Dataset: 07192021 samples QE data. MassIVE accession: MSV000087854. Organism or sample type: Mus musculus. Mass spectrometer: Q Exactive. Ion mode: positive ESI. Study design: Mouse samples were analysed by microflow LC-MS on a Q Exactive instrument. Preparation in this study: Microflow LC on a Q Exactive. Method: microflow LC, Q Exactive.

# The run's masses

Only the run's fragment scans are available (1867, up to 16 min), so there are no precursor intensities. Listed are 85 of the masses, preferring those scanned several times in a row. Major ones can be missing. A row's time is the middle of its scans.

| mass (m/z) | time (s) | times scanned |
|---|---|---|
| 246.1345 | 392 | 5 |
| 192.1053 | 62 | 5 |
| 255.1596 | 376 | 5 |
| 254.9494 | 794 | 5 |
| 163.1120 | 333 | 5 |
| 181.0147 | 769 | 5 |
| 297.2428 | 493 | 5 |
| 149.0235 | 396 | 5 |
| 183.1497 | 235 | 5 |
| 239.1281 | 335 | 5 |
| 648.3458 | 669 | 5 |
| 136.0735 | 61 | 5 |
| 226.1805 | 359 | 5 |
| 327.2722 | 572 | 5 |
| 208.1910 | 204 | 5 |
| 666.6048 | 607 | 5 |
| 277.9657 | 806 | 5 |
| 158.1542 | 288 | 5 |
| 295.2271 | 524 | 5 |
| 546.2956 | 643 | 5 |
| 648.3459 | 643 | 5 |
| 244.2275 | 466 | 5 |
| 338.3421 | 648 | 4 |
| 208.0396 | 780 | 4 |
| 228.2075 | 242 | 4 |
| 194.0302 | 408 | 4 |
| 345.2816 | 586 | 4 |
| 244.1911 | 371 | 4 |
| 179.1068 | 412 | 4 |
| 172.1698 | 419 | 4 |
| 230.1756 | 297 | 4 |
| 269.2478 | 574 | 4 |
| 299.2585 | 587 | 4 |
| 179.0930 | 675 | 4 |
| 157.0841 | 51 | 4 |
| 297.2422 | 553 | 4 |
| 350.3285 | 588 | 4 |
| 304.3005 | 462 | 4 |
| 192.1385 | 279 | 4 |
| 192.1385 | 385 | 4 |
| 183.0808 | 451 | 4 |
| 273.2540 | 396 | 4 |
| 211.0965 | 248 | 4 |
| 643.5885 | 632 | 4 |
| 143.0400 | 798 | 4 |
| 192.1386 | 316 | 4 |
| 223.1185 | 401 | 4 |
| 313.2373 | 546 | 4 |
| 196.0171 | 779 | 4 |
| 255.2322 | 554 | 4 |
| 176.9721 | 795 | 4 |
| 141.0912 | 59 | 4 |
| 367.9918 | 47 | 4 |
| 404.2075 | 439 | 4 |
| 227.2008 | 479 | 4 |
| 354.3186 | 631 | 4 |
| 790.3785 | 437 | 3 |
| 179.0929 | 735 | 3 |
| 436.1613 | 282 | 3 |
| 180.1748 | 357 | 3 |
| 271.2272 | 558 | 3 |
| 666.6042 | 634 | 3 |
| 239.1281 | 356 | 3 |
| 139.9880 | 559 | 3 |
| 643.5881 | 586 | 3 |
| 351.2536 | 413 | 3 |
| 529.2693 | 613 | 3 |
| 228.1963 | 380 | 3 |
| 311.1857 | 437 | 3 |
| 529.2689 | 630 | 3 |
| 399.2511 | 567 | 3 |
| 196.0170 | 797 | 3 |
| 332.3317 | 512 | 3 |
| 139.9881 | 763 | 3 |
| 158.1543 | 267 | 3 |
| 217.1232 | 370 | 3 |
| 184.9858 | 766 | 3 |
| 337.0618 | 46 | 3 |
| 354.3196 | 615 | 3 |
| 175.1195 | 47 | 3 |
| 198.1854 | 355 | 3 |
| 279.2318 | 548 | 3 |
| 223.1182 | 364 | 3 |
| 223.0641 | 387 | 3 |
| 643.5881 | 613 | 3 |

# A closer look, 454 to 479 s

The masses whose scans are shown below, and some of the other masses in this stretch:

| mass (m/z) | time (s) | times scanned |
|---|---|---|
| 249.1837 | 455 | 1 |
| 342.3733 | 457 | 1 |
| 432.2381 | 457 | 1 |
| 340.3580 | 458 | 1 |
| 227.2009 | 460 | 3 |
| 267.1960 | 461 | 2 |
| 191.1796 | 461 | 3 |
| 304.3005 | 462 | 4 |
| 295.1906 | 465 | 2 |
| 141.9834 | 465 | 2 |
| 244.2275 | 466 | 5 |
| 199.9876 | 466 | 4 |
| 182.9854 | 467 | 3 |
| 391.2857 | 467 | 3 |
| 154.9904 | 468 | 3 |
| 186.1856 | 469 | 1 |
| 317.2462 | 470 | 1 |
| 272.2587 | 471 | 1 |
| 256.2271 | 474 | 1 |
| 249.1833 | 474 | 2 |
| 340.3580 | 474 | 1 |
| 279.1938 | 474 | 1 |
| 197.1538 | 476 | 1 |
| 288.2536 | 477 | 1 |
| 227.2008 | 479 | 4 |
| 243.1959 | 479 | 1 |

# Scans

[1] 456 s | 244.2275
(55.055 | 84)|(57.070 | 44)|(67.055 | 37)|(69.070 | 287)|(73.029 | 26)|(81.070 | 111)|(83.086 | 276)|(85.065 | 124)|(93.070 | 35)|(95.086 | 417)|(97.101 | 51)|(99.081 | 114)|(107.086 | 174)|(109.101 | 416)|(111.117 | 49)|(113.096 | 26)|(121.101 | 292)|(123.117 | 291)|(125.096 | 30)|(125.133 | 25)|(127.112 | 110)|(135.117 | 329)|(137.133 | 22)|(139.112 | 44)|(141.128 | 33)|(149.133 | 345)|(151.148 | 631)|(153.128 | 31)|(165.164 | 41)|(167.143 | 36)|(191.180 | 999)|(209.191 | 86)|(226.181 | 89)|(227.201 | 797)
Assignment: Ion formula C14H30NO2+; adduct and structure open.
Assigned peaks:
  55.055 C4H7+ (loss of C10H23NO2)
  57.070 C4H9+ (loss of C10H21NO2)
  69.070 C5H9+ (loss of C9H21NO2)
  81.070 C6H9+
  83.086 C6H11+ (loss of C8H19NO2)
  85.065 C5H9O+ (loss of C9H21NO)
  95.086 C7H11+
  97.101 C7H13+ (loss of C7H17NO2)
  99.081 C6H11O+ (loss of C8H19NO)
  107.086 C8H11+
  109.101 C8H13+
  111.117 C8H15+ (loss of C6H15NO2)
  121.101 C9H13+
  123.117 C9H15+
  127.112 C8H15O+ (loss of C6H15NO)
  149.133 C11H17+
  151.148 C11H19+
  165.164 C12H21+
  191.180 C14H23+ (loss of 2 H2O + NH3)
  209.191 C14H25O+ (loss of H2O + NH3)
  227.201 C14H27O2+ (loss of NH3)

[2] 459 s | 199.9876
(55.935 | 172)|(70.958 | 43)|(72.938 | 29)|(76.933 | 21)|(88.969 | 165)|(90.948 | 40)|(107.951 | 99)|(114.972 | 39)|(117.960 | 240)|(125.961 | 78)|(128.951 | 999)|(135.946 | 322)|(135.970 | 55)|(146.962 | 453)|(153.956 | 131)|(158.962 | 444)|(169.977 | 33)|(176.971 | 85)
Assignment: Reads as inorganic or metal-containing ion.

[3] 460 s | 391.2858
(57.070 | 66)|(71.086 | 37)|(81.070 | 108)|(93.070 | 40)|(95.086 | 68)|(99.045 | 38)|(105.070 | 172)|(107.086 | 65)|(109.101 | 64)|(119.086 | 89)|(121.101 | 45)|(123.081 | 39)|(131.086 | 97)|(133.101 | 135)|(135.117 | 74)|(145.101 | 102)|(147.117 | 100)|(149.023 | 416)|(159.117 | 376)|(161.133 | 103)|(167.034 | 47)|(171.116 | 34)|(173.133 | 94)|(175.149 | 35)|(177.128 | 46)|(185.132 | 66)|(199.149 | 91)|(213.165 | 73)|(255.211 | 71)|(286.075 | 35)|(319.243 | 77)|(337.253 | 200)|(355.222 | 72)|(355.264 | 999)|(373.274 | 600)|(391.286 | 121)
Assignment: Ion formula C24H39O4+; adduct and structure open. Likely class: Steroids and steroid derivatives.
Assigned peaks:
  57.070 C4H9+
  81.070 C6H9+
  93.070 C7H9+
  95.086 C7H11+
  105.070 C8H9+
  107.086 C8H11+
  109.101 C8H13+
  119.086 C9H11+
  121.101 C9H13+
  131.086 C10H11+
  133.101 C10H13+
  135.117 C10H15+
  145.101 C11H13+
  147.117 C11H15+
  149.023 C8H5O3+
  159.117 C12H15+
  161.133 C12H17+
  167.034 C8H7O4+
  173.133 C13H17+
  177.128 C12H17O+
  185.132 C14H17+
  199.149 C15H19+ (loss of C9H20O4)
  213.165 C16H21+ (loss of C8H18O4)
  255.211 C19H27+ (loss of C5H12O4)
  319.243 C24H31+
  337.253 C24H33O+ (loss of 3 H2O)
  355.264 C24H35O2+ (loss of 2 H2O)
  373.274 C24H37O3+ (loss of H2O)
  391.286 precursor

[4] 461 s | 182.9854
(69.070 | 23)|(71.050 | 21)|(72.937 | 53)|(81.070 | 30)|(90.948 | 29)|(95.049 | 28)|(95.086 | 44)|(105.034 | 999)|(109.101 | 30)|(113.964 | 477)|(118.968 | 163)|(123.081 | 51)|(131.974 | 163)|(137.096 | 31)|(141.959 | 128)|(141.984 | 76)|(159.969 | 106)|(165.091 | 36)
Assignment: Reads as inorganic or metal-containing ion.

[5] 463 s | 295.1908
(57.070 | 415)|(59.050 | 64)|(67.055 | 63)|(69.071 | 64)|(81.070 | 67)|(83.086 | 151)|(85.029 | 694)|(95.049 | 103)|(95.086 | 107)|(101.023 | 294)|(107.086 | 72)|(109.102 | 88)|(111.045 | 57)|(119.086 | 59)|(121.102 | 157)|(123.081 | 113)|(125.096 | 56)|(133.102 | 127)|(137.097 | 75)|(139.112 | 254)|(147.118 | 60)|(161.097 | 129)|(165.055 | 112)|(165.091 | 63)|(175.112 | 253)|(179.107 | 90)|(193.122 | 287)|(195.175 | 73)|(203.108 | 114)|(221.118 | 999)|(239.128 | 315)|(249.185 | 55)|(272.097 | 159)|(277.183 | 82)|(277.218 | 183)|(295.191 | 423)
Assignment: Likely formula C17H26O4 ([M+H]+, ion C17H27O4+).
Assigned peaks:
  57.070 C4H9+
  59.050 C3H7O+
  67.055 C5H7+
  69.071 C5H9+
  81.070 C6H9+
  83.086 C6H11+
  85.029 C4H5O2+
  95.049 C6H7O+
  95.086 C7H11+
  101.023 C4H5O3+ (loss of C13H22O)
  107.086 C8H11+ (loss of C9H16O4)
  109.102 C8H13+ (loss of C9H14O4)
  111.045 C6H7O2+ (loss of C11H20O2)
  119.086 C9H11+ (loss of C8H16O4)
  121.102 C9H13+ (loss of C8H14O4)
  123.081 C8H11O+ (loss of C9H16O3)
  125.096 C8H13O+ (loss of C9H14O3)
  133.102 C10H13+ (loss of C7H14O4)
  137.097 C9H13O+ (loss of C8H14O3)
  139.112 C9H15O+ (loss of C8H12O3)
  147.118 C11H15+ (loss of C6H12O4)
  161.097 C11H13O+ (loss of C6H14O3)
  165.055 C9H9O3+ (loss of C8H18O)
  165.091 C10H13O2+ (loss of C7H14O2)
  175.112 C12H15O+ (loss of C5H12O3)
  179.107 C11H15O2+ (loss of C6H12O2)
  193.122 C12H17O2+ (loss of C5H10O2)
  195.175 C13H23O+ (loss of C4H4O3)
  221.118 C13H17O3+ (loss of C4H10O)
  239.128 C13H19O4+ (loss of C4H8)
  249.185 C16H25O2+ (loss of CH2O2)
  295.191 precursor

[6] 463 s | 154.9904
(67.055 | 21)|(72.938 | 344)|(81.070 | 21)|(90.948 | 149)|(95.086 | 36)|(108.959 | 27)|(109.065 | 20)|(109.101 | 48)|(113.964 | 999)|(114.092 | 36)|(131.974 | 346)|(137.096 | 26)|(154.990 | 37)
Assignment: Reads as inorganic or metal-containing ion.

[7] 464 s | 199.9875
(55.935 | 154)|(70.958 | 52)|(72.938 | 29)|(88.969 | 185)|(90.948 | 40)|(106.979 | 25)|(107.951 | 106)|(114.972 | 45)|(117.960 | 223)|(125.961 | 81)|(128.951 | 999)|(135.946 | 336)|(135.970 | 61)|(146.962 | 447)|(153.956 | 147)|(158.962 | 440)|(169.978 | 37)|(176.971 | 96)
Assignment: Reads as inorganic or metal-containing ion.

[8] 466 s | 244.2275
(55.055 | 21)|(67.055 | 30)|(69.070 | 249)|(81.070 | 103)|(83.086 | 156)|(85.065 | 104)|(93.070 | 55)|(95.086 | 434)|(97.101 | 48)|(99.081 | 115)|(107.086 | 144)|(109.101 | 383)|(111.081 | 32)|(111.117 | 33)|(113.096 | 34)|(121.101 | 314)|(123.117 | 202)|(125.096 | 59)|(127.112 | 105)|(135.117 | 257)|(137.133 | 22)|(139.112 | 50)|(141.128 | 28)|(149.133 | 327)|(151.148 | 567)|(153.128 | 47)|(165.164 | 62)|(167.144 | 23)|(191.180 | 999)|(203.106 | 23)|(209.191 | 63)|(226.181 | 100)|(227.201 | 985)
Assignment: Ion formula C14H30NO2+; adduct and structure open.
Assigned peaks:
  69.070 C5H9+ (loss of C9H21NO2)
  81.070 C6H9+
  83.086 C6H11+ (loss of C8H19NO2)
  85.065 C5H9O+ (loss of C9H21NO)
  93.070 C7H9+
  95.086 C7H11+
  97.101 C7H13+ (loss of C7H17NO2)
  99.081 C6H11O+ (loss of C8H19NO)
  107.086 C8H11+
  109.101 C8H13+
  121.101 C9H13+
  123.117 C9H15+
  125.096 C8H13O+
  127.112 C8H15O+ (loss of C6H15NO)
  149.133 C11H17+
  151.148 C11H19+
  165.164 C12H21+
  191.180 C14H23+ (loss of 2 H2O + NH3)
  209.191 C14H25O+ (loss of H2O + NH3)
  227.201 C14H27O2+ (loss of NH3)

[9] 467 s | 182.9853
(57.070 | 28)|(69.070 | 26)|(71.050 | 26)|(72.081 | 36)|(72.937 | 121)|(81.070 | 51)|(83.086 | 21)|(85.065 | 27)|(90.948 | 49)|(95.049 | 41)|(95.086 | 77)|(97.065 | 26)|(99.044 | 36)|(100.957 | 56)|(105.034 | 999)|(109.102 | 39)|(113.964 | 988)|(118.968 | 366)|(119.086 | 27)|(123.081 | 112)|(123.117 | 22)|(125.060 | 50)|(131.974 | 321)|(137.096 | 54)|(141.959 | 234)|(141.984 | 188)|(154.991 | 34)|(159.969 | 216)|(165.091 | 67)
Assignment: Reads as inorganic or metal-containing ion.

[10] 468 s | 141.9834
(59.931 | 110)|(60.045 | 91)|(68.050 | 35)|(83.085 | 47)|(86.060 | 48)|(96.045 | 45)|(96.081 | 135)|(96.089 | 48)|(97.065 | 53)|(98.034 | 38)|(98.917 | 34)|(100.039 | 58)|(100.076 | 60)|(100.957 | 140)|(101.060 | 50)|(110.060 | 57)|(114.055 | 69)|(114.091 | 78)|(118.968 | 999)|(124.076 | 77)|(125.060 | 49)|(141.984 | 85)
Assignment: No annotation.

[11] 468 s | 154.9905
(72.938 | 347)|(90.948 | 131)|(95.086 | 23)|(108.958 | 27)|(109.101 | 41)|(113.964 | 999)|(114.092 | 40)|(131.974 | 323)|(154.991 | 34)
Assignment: Reads as inorganic or metal-containing ion.

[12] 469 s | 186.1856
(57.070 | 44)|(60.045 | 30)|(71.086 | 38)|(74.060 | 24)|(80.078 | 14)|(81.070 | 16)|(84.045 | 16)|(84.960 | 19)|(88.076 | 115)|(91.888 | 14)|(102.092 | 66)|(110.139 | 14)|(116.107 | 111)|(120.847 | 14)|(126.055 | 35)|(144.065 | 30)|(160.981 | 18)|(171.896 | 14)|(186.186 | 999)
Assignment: Tentative composition C11H24NO+. The call may need more than this one scan.
Assigned peaks:
  57.070 C4H9+ (loss of C7H15NO)
  60.045 C2H6NO+ (loss of C9H18)
  71.086 C5H11+ (loss of C6H13NO)
  74.060 C3H8NO+ (loss of C8H16)
  81.070 C6H9+
  88.076 C4H10NO+ (loss of C7H14)
  102.092 C5H12NO+ (loss of C6H12)
  116.107 C6H14NO+ (loss of C5H10)
  186.186 precursor
Ranked candidates for C11H23NO [M+H]+:
  22% undecanamide, CCCCCCCCCCC(N)=O
  78% none of these

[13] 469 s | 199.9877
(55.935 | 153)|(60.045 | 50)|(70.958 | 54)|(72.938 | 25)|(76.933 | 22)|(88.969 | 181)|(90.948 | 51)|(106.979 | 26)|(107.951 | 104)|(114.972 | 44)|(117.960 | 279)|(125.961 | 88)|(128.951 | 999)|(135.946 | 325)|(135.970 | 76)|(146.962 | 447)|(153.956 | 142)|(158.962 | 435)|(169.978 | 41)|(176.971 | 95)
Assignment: Reads as inorganic or metal-containing ion.

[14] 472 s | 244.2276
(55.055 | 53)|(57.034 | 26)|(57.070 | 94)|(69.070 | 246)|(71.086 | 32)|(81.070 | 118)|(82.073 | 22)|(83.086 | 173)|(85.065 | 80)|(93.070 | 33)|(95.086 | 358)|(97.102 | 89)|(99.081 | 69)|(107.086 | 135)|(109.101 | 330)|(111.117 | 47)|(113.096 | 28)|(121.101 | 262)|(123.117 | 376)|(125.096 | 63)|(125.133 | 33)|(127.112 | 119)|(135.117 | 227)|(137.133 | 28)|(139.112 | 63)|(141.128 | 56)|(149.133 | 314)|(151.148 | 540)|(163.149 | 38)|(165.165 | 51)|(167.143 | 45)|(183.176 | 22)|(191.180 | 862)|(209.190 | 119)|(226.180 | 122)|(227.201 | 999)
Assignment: Ion formula C14H30NO2+; adduct and structure open.
Assigned peaks:
  55.055 C4H7+ (loss of C10H23NO2)
  57.070 C4H9+ (loss of C10H21NO2)
  69.070 C5H9+ (loss of C9H21NO2)
  81.070 C6H9+
  83.086 C6H11+ (loss of C8H19NO2)
  85.065 C5H9O+ (loss of C9H21NO)
  95.086 C7H11+
  97.102 C7H13+ (loss of C7H17NO2)
  99.081 C6H11O+ (loss of C8H19NO)
  107.086 C8H11+
  109.101 C8H13+
  111.117 C8H15+ (loss of C6H15NO2)
  121.101 C9H13+
  123.117 C9H15+
  125.096 C8H13O+
  127.112 C8H15O+ (loss of C6H15NO)
  141.128 C9H17O+ (loss of C5H13NO)
  149.133 C11H17+
  151.148 C11H19+
  165.165 C12H21+
  167.143 C11H19O+
  191.180 C14H23+ (loss of 2 H2O + NH3)
  209.190 C14H25O+ (loss of H2O + NH3)
  227.201 C14H27O2+ (loss of NH3)

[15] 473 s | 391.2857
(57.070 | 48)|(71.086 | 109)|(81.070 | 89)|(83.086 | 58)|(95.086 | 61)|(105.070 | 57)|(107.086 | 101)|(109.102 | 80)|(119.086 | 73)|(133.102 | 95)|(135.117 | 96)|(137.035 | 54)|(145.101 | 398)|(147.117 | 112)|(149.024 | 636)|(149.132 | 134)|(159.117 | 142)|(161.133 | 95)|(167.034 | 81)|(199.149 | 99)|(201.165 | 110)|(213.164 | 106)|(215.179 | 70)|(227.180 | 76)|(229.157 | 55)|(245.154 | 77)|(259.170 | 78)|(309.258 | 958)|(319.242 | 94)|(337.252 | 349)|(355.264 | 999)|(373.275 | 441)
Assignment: Putatively 12-Ketolithocholic acid (C24H38O4, [M+H]+): CC(CCC(=O)O)C1CCC2C3CCC4CC(O)CCC4(C)C3CC(=O)C12C.
Assigned peaks:
  81.070 C6H9+
  95.086 C7H11+
  105.070 C8H9+
  107.086 C8H11+
  109.102 C8H13+
  119.086 C9H11+
  133.102 C10H13+
  145.101 C11H13+
  147.117 C11H15+
  149.024 C8H5O3+
  149.132 C11H17+
  159.117 C12H15+
  161.133 C12H17+
  167.034 C8H7O4+
  199.149 C15H19+ (loss of C9H20O4)
  201.165 C15H21+ (loss of C9H18O4)
  213.164 C16H21+ (loss of C8H18O4)
  215.179 C16H23+ (loss of C8H16O4)
  227.180 C17H23+ (loss of C7H16O4)
  245.154 C16H21O2+ (loss of C8H18O2)
  259.170 C17H23O2+ (loss of C7H16O2)
  309.258 C23H33+
  319.242 C24H31+
  337.252 C24H33O+ (loss of 3 H2O)
  355.264 C24H35O2+ (loss of 2 H2O)
  373.275 C24H37O3+ (loss of H2O)

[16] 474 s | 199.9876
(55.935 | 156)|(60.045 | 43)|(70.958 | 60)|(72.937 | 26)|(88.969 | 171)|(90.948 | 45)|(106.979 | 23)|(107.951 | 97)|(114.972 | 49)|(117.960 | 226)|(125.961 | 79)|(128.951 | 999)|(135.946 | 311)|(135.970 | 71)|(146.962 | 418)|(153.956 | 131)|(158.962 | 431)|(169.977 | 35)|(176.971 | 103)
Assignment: Reads as inorganic or metal-containing ion.

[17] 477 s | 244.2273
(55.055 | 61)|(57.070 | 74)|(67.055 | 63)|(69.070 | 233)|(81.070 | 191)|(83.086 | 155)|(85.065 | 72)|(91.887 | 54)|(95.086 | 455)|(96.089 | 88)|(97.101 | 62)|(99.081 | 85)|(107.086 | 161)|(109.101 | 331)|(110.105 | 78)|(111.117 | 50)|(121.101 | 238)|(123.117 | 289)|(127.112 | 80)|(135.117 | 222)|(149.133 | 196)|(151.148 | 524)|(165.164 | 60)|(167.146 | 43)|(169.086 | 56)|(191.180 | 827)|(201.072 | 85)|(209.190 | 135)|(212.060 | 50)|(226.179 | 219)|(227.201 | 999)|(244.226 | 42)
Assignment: Ion formula C14H30NO2+; adduct and structure open.
Assigned peaks:
  55.055 C4H7+ (loss of C10H23NO2)
  57.070 C4H9+ (loss of C10H21NO2)
  67.055 C5H7+
  69.070 C5H9+ (loss of C9H21NO2)
  81.070 C6H9+
  83.086 C6H11+ (loss of C8H19NO2)
  85.065 C5H9O+ (loss of C9H21NO)
  95.086 C7H11+
  97.101 C7H13+ (loss of C7H17NO2)
  99.081 C6H11O+ (loss of C8H19NO)
  107.086 C8H11+
  109.101 C8H13+
  111.117 C8H15+ (loss of C6H15NO2)
  121.101 C9H13+
  123.117 C9H15+
  127.112 C8H15O+ (loss of C6H15NO)
  149.133 C11H17+
  151.148 C11H19+
  165.164 C12H21+
  191.180 C14H23+ (loss of 2 H2O + NH3)
  209.190 C14H25O+ (loss of H2O + NH3)
  227.201 C14H27O2+ (loss of NH3)
  244.226 precursor

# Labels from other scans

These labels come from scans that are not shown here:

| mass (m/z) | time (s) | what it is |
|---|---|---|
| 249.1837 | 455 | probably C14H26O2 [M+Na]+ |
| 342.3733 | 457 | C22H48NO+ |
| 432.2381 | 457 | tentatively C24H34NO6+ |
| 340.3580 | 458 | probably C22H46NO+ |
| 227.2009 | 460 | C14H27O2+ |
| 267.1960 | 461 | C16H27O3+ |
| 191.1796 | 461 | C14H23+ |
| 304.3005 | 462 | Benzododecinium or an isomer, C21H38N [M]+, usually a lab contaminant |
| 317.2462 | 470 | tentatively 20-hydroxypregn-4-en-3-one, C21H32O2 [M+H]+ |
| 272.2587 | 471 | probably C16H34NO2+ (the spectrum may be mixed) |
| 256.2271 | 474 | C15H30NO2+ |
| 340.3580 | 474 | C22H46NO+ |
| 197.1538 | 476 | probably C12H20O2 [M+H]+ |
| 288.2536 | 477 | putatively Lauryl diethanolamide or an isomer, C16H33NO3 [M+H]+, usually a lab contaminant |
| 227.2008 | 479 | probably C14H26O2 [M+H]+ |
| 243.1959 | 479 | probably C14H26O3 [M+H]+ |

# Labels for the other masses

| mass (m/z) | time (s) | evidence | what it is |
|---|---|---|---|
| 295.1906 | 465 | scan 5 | probably C17H26O4 [M+H]+ |
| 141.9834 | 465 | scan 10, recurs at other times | no label (perhaps background, or a peak's tail) |
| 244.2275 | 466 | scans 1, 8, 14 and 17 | C14H30NO2+ |
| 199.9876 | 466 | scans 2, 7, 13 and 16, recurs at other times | probably an inorganic or metal-containing ion (perhaps background, or a peak's tail) |
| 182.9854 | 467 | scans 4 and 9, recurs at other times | probably an inorganic or metal-containing ion (perhaps background, or a peak's tail) |
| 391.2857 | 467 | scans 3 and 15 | putatively 12-Ketolithocholic acid, C24H38O4 [M+H]+ |
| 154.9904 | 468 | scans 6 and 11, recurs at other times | probably an inorganic or metal-containing ion (perhaps background, or a peak's tail) |
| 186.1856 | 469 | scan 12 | tentatively C11H24NO+ |
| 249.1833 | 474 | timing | probably [M+Na]+ of the molecule that gives 227.2008 (C14H26O2) |
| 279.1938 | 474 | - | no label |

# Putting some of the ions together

- At 479 s, 2 masses probably come from one molecule, C14H26O2: 227.2008 [M+H]+ and 249.1833 [M+Na]+.